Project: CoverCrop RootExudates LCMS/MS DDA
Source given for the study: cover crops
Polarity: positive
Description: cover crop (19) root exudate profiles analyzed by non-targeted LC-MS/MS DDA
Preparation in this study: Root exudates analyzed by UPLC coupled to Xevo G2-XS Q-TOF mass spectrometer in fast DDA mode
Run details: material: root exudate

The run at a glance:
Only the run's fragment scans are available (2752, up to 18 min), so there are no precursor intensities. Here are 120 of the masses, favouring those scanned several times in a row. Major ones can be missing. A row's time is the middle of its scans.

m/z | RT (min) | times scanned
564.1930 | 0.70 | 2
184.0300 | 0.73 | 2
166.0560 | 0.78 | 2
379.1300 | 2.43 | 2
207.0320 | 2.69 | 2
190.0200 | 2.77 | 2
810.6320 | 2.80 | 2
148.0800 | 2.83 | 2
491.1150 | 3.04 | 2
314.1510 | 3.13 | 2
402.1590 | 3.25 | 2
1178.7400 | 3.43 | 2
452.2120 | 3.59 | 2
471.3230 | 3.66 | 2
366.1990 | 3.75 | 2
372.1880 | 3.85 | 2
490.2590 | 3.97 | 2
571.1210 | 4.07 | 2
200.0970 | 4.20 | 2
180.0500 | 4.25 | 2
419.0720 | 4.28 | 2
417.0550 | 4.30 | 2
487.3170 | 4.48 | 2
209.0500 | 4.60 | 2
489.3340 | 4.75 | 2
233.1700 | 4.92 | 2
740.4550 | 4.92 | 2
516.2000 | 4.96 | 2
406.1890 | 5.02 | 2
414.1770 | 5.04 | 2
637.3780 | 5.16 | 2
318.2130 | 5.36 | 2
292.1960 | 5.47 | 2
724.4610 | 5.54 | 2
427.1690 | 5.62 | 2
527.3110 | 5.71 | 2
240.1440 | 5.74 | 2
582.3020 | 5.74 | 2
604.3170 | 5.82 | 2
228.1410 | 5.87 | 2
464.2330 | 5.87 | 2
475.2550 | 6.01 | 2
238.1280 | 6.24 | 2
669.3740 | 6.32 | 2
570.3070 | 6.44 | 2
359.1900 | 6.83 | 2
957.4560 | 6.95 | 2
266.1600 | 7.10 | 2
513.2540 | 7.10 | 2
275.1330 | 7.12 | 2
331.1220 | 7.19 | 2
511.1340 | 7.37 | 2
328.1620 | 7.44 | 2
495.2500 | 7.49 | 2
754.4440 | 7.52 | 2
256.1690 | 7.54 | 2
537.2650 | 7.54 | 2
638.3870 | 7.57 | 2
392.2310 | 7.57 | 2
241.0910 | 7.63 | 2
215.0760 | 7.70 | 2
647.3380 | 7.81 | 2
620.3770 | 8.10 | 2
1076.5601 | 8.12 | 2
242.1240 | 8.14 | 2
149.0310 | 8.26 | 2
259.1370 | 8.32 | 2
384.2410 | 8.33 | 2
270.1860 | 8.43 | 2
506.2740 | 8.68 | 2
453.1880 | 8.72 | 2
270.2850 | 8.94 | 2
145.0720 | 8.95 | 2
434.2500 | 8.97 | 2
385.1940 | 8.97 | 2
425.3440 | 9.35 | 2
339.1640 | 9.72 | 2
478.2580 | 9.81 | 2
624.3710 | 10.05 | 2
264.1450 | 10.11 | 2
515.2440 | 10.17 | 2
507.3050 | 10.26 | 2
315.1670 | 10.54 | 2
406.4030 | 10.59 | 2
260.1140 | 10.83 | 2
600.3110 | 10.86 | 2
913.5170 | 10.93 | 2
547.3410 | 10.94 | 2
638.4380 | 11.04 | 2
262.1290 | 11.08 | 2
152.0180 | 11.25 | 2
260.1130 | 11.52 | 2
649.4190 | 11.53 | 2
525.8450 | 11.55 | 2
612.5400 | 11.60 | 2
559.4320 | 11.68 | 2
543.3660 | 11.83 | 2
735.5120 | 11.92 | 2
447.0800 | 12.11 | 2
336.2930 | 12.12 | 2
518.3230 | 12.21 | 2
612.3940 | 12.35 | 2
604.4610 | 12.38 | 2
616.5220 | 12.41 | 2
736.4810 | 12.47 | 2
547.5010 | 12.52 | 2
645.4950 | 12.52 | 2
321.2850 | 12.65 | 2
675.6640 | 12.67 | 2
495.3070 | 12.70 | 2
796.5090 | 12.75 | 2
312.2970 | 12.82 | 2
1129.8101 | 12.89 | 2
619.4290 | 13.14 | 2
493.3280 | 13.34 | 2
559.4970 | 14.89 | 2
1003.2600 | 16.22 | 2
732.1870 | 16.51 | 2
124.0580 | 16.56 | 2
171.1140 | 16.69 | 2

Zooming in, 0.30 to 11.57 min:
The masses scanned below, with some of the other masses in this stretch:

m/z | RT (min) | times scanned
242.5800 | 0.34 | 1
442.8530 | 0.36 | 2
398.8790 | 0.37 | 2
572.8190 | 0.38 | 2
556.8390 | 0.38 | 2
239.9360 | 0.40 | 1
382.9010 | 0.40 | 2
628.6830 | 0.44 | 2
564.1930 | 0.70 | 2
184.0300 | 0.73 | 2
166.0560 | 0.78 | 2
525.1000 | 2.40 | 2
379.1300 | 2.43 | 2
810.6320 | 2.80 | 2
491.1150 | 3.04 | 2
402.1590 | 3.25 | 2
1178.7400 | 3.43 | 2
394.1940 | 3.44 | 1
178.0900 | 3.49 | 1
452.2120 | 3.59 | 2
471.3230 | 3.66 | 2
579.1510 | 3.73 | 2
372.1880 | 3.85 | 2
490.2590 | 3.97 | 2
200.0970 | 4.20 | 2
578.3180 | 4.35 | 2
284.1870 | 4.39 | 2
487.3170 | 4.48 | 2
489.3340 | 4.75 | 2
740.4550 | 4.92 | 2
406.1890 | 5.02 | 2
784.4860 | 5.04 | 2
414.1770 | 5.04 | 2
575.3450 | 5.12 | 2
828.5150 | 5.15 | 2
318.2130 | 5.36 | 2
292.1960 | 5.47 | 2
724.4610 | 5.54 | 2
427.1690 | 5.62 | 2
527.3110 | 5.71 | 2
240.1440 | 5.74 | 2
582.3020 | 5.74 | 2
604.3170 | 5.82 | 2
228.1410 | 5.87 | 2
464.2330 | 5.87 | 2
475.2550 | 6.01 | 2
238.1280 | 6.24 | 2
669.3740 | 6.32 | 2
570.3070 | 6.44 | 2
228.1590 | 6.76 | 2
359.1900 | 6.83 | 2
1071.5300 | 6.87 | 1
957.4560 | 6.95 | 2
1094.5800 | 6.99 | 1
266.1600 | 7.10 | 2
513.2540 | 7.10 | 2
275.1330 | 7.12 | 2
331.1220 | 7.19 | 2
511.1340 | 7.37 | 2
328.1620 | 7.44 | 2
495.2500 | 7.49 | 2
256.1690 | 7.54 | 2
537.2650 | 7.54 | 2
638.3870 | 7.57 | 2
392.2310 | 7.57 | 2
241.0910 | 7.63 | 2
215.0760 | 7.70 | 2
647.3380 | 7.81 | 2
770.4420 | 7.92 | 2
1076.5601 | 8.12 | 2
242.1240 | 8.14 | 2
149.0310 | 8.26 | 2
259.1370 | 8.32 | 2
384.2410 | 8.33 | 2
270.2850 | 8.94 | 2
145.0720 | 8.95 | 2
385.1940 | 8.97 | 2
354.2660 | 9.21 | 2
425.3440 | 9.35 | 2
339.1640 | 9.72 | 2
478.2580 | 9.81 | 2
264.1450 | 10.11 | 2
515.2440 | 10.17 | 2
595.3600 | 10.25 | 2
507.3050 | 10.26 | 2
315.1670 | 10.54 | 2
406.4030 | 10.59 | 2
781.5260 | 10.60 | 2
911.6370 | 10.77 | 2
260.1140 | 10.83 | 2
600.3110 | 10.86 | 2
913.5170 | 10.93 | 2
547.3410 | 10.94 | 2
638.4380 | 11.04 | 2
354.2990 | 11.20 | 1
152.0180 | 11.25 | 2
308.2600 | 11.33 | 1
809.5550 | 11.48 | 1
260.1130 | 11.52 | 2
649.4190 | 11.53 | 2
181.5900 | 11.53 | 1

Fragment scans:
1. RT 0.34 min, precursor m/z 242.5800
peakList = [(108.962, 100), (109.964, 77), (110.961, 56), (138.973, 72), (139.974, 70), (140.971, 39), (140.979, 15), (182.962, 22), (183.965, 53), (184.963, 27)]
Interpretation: Reads as inorganic or metal-containing ion.

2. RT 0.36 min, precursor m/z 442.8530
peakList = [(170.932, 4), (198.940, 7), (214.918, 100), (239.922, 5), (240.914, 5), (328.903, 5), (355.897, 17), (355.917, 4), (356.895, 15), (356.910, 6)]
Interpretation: Reads as inorganic or metal-containing ion.

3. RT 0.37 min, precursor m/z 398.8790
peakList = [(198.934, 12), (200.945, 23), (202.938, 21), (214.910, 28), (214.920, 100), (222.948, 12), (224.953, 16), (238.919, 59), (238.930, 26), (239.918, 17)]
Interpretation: Reads as inorganic or metal-containing ion.

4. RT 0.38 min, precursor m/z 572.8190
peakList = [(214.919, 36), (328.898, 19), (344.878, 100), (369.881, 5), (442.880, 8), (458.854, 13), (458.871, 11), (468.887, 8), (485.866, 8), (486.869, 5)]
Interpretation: Reads as inorganic or metal-containing ion.

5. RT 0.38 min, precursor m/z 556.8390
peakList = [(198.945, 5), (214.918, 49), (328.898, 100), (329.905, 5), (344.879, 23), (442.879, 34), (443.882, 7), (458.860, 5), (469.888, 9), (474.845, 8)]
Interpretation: Reads as inorganic or metal-containing ion.

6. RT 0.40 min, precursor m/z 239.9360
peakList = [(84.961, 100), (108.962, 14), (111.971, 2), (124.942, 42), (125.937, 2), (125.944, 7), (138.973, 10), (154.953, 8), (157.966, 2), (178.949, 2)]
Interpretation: Reads as inorganic or metal-containing ion.

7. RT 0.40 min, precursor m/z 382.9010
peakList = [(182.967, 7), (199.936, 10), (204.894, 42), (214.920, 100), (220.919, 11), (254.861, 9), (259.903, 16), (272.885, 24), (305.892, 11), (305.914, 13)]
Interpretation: Reads as inorganic or metal-containing ion.

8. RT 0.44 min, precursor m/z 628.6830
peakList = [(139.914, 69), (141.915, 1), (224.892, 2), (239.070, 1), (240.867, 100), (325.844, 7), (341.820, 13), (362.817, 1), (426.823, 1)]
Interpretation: Reads as inorganic or metal-containing ion.

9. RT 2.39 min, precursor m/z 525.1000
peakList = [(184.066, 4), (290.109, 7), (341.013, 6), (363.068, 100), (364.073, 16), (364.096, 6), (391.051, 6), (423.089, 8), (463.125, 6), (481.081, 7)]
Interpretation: Tentative composition C24H22NaO12+.

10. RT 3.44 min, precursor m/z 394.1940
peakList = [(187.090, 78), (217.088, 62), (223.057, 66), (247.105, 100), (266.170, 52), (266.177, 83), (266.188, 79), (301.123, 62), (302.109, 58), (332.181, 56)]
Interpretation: Tentative composition C23H25FN3O2+.

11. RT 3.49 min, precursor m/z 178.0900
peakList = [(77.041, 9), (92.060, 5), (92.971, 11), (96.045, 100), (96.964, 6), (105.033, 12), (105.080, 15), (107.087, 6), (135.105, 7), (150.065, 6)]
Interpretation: Tentative composition C7H16NO2S+. The call may need more than this one scan.
Annotated peaks: 96.045 C5H6NO+ | 77.041 C3H9S+
Chance of each structure for C7H15NO2S [M+H]+: 0.22 2-(dimethylamino)-4-methylsulfanylbutanoic acid, CSCCC(C(=O)O)N(C)C | 0.04 2-(ethylamino)-4-methylsulfanylbutanoic acid, CCNC(CCSC)C(=O)O | 0.74 none of these

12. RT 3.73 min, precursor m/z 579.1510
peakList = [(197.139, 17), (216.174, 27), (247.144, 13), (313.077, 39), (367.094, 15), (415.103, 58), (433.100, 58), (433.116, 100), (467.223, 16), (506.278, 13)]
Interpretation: Tentatively Vitexin 2''-O-p-coumarate, O=C(C=Cc1ccc(O)cc1)OC1C(c2c(O)cc(O)c3c(=O)cc(-c4ccc(O)cc4)oc23)OC(CO)C(O)C1O or a related isomer (C30H26O12, [M+H]+).
Annotated peaks: 433.116 C21H21O10+ | 415.103 C21H19O9+ | 367.094 C24H15O4+ | 313.077 C10H17O11+
Chance of each structure for C30H26O12 [M+H]+: 0.46 Vitexin 2''-O-p-coumarate, O=C(C=Cc1ccc(O)cc1)OC1C(c2c(O)cc(O)c3c(=O)cc(-c4ccc(O)cc4)oc23)OC(CO)C(O)C1O | 0.54 none of these

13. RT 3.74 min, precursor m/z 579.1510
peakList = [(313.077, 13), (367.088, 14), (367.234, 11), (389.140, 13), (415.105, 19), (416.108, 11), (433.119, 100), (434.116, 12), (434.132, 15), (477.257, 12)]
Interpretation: Tentative composition C30H27O12+.

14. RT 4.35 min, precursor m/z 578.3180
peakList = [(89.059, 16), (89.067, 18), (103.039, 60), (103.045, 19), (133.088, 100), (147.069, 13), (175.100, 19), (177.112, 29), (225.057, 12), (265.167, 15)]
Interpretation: Tentative composition C27H48NO12+.
Annotated peaks: 265.167 C12H25O6+ | 177.112 C8H17O4+ | 103.039 C4H7O3+ | 89.059 C4H9O2+

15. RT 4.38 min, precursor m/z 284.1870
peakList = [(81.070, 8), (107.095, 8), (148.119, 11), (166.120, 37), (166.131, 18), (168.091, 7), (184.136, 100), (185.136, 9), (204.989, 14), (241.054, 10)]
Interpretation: Tentative composition C15H26NO4+. Much of the strong signal is not assigned to this ion.

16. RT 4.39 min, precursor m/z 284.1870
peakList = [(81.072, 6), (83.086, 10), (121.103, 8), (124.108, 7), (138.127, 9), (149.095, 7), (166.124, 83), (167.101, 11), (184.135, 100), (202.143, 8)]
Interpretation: The ion is C15H26NO4+.
Annotated peaks: 202.143 C10H20NO3+ (C5H6O lost) | 184.135 C10H18NO2+ | 166.124 C10H16NO+ | 149.095 C10H13O+ | 138.127 C9H16N+ | 83.086 C6H11+

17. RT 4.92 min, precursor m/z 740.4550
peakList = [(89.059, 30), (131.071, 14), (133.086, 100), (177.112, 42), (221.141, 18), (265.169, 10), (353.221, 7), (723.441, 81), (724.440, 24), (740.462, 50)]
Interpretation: [M+NH4]+ of C32H66O17; best candidate, uncertain: HO-PEG16-OH, OCCOCCOCCOCCOCCOCCOCCOCCOCCOCCOCCOCCOCCOCCOCCOCCO. Class: Organooxygen compounds.
Annotated peaks: 740.462 C32H70NO17+ (precursor) | 723.441 C32H67O17+ (NH3 lost) | 177.112 C8H17O4+ | 133.086 C6H13O3+ | 131.071 C6H11O3+ | 89.059 C4H9O2+
Chance of each structure for C32H66O17 [M+NH4]+: 0.67 HO-PEG16-OH, OCCOCCOCCOCCOCCOCCOCCOCCOCCOCCOCCOCCOCCOCCOCCOCCO | 0.33 none of these

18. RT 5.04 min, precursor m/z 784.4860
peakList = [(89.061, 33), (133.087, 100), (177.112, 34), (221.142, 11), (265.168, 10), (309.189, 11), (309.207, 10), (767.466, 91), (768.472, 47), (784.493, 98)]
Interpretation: [M+NH4]+ of C34H70O18; best candidate, uncertain: HO-PEG17-OH, OCCOCCOCCOCCOCCOCCOCCOCCOCCOCCOCCOCCOCCOCCOCCOCCOCCO. Class: Organooxygen compounds.
Annotated peaks: 784.493 C34H74NO18+ (precursor) | 767.466 C34H71O18+ (NH3 lost) | 309.207 C18H29O4+ | 309.189 C14H29O7+ | 177.112 C8H17O4+ | 133.087 C6H13O3+ | 89.061 C4H9O2+
Chance of each structure for C34H70O18 [M+NH4]+: 0.51 HO-PEG17-OH, OCCOCCOCCOCCOCCOCCOCCOCCOCCOCCOCCOCCOCCOCCOCCOCCOCCO | 0.49 none of these

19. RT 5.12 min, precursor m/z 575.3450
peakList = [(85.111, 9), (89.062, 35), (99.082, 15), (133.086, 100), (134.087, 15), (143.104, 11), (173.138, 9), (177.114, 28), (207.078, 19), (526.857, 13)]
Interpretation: Likely CCCCCCCCCCCCOCCOCCOCCOCCOCCOCCOCCOS(=O)(=O)O or a close isomer (C26H54O11S, [M+H]+).

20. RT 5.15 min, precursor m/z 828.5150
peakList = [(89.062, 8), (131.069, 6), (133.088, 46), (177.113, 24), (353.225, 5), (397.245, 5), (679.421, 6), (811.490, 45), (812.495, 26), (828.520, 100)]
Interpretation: Tentative composition C36H78NO19+.
Annotated peaks: 828.520 C36H78NO19+ (precursor) | 811.490 C36H75O19+ (NH3 lost) | 679.421 C34H63O13+ | 397.245 C18H37O9+ | 353.225 C27H29+ | 177.113 C8H17O4+

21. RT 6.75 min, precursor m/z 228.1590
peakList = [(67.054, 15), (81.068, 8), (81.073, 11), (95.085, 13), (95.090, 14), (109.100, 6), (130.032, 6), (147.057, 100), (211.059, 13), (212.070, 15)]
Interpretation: Tentative composition C12H22NO3+. The call may need more than this one scan. Much of the strong signal is not assigned to this ion.

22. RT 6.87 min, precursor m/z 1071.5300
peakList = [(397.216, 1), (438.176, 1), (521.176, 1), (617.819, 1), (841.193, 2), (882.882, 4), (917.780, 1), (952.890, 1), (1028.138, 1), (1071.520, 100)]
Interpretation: Tentative composition C51H84NaO22+. This ion alone may not settle the call.

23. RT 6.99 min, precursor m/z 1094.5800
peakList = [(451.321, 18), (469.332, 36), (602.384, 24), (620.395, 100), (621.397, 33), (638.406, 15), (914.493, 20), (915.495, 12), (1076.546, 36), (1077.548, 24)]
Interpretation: Tentative composition C52H88NO23+.
Annotated peaks: 1077.548 C52H85O23+ (NH3 lost) | 638.406 C31H60NO12+ | 620.395 C31H58NO11+ | 469.332 C30H45O4+ | 451.321 C30H43O3+

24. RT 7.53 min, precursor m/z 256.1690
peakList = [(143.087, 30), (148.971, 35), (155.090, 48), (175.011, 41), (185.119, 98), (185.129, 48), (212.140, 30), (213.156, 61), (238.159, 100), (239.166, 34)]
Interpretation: Tentative composition C17H22NO+. A better scan would help confirm this.

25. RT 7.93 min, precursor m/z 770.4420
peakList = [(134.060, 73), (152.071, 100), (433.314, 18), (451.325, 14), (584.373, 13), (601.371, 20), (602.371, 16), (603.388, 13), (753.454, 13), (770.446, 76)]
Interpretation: Tentative composition C43H64NO11+.
Annotated peaks: 770.446 C43H64NO11+ (precursor) | 602.371 C34H52NO8+ | 601.371 C35H53O8+ | 152.071 C8H10NO2+ | 134.060 C8H8NO+
Chance of each structure for C43H63NO11 [M+H]+: 0.20 CNc1ccccc1C(=O)OC1CC2(C)C(O)CC3(C)C4(C)CCC5C(C)(CO)C(OC6OCC(O)C(O)C6O)CCC5(C)C4CC4OC43C2CC1(C)C=O | 0.80 none of these

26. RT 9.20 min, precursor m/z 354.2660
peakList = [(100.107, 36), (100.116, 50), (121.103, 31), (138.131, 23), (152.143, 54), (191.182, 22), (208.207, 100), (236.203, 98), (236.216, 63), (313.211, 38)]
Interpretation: Tentative composition C20H36NO4+. Much of the strong signal is not assigned to this ion.

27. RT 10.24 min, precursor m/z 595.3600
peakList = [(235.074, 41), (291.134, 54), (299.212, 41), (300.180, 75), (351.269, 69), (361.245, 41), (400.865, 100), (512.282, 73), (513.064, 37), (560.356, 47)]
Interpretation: Tentative composition C34H52NaO7+. This ion alone may not settle the call.

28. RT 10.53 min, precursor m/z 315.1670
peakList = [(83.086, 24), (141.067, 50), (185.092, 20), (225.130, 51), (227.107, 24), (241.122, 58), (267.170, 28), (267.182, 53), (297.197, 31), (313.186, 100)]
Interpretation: Tentative composition C13H23N4O5+. The call may need more than this one scan.

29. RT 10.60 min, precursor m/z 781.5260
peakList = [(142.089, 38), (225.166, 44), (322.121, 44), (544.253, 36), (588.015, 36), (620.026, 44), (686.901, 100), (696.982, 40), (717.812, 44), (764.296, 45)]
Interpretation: Tentative composition C38H78NaO14+. This ion alone may not settle the call.

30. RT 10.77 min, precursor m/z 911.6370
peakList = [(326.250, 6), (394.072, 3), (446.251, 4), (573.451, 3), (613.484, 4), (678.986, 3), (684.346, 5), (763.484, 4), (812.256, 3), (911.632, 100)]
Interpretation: Tentative composition C45H92NaO16+. This ion alone may not settle the call.

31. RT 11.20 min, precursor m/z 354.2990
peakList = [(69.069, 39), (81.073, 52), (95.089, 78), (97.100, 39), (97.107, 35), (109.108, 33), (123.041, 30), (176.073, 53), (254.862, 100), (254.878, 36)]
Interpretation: Tentative composition C21H40NO3+. A better scan would help confirm this. Much of the strong signal is not assigned to this ion.

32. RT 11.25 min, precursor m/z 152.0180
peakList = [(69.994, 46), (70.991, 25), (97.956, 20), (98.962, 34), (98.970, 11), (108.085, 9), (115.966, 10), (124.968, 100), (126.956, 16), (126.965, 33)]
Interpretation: Reads as inorganic or metal-containing ion.

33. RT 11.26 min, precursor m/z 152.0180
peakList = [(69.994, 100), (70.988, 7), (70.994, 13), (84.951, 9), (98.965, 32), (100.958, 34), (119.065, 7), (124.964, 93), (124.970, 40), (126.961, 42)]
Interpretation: Reads as inorganic or metal-containing ion.

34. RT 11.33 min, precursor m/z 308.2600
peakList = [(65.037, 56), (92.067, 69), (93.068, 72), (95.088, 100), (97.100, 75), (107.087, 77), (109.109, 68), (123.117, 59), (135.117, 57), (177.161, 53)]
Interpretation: Tentative composition C19H34NO2+.

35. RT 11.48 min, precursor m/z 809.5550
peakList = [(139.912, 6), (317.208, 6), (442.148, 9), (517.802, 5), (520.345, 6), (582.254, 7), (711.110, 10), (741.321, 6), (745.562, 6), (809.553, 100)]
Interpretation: Tentative composition C40H82NaO14+. This ion alone may not settle the call.

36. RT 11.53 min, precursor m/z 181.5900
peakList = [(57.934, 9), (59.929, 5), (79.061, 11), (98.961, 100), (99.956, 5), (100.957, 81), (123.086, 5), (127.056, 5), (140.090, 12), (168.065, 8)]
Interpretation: Reads as inorganic or metal-containing ion.

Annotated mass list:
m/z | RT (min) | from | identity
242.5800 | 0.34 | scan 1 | probably an inorganic or metal-containing ion
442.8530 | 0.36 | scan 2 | probably an inorganic or metal-containing ion
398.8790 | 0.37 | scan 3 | probably an inorganic or metal-containing ion
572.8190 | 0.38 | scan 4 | probably an inorganic or metal-containing ion
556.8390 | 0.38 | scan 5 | probably an inorganic or metal-containing ion
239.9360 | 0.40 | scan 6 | probably an inorganic or metal-containing ion
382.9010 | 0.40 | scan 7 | probably an inorganic or metal-containing ion
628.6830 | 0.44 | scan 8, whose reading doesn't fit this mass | unassigned
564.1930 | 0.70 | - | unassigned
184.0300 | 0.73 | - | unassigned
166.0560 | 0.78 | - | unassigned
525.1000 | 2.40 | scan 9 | tentatively C24H22NaO12+
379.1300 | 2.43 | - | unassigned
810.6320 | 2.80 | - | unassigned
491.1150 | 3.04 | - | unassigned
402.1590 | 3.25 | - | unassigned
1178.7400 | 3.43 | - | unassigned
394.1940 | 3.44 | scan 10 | tentatively C23H25FN3O2+
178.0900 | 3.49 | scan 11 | tentatively C7H16NO2S+
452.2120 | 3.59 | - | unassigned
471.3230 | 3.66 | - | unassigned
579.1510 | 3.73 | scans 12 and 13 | tentatively Vitexin 2''-O-p-coumarate or an isomer, C30H26O12 [M+H]+
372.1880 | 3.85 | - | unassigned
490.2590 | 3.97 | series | likely an ethoxylated polymer, one of a series with steps of C2H4O
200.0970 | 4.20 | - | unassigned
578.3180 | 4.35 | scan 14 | tentatively C27H48NO12+, in a PEG-type series, so probably a contaminant
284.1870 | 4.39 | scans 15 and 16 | tentatively C15H26NO4+ (the spectrum may be mixed)
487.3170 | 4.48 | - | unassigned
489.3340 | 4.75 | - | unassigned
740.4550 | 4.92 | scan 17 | tentatively HO-PEG16-OH, C32H66O17 [M+NH4]+, usually a lab contaminant
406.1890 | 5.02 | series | likely an ethoxylated polymer, one of a series with steps of C2H4O
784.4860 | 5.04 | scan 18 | tentatively HO-PEG17-OH, C34H70O18 [M+NH4]+, usually a lab contaminant
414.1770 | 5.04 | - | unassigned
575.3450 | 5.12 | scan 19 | likely CCCCCCCCCCCCOCCOCCOCCOCCOCCOCCOCCOS(=O)(=O)O or an isomer, C26H54O11S [M+H]+, usually a lab contaminant
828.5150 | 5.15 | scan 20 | tentatively C36H78NO19+, in a PEG-type series, so probably a contaminant
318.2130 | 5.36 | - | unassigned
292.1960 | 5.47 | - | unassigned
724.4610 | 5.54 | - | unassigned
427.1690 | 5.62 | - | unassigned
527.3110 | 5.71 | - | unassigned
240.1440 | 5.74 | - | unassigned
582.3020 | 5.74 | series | likely an ethoxylated polymer, one of a series with steps of C2H4O
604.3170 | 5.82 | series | likely an ethoxylated polymer, one of a series with steps of C2H4O
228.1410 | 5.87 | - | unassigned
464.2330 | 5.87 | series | likely an ethoxylated polymer, one of a series with steps of C2H4O
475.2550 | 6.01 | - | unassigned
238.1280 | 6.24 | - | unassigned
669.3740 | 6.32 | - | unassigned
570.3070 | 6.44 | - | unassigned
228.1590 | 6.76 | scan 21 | tentatively C12H22NO3+ (the spectrum may be mixed)
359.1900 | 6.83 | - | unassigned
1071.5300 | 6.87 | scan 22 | tentatively C51H84NaO22+
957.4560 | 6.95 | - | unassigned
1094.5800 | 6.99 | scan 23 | tentatively C52H88NO23+
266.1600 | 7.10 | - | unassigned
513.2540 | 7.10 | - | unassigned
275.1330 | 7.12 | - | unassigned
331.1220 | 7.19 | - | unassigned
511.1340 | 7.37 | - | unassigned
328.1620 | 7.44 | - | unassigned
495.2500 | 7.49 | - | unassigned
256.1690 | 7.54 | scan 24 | tentatively C17H22NO+
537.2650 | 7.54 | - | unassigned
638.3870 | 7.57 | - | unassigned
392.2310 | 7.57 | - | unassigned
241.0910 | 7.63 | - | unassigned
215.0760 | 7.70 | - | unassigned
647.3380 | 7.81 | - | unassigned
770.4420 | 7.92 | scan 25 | tentatively C43H64NO11+
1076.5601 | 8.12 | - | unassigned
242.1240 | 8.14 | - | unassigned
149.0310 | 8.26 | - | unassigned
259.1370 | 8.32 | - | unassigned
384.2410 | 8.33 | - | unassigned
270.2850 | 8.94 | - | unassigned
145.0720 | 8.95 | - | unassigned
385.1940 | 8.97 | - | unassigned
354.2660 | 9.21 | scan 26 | tentatively C20H36NO4+ (the spectrum may be mixed)
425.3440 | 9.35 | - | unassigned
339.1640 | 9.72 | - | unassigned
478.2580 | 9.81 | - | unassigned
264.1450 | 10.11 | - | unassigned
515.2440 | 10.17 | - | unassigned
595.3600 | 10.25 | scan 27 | tentatively C34H52NaO7+
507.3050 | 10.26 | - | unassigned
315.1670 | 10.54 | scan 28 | tentatively C13H23N4O5+
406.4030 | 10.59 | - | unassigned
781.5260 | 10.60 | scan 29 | tentatively C38H78NaO14+
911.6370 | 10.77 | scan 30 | tentatively C45H92NaO16+
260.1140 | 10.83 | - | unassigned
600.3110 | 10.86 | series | likely an ethoxylated polymer, one of a series with steps of C2H4O
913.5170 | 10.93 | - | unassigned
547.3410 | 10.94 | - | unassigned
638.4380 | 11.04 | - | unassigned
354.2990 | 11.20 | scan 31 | tentatively C21H40NO3+ (the spectrum may be mixed)
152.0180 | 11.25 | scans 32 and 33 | probably an inorganic or metal-containing ion
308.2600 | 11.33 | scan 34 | tentatively C19H34NO2+
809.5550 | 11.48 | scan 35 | tentatively C40H82NaO14+
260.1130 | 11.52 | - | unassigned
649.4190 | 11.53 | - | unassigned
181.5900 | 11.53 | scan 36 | probably an inorganic or metal-containing ion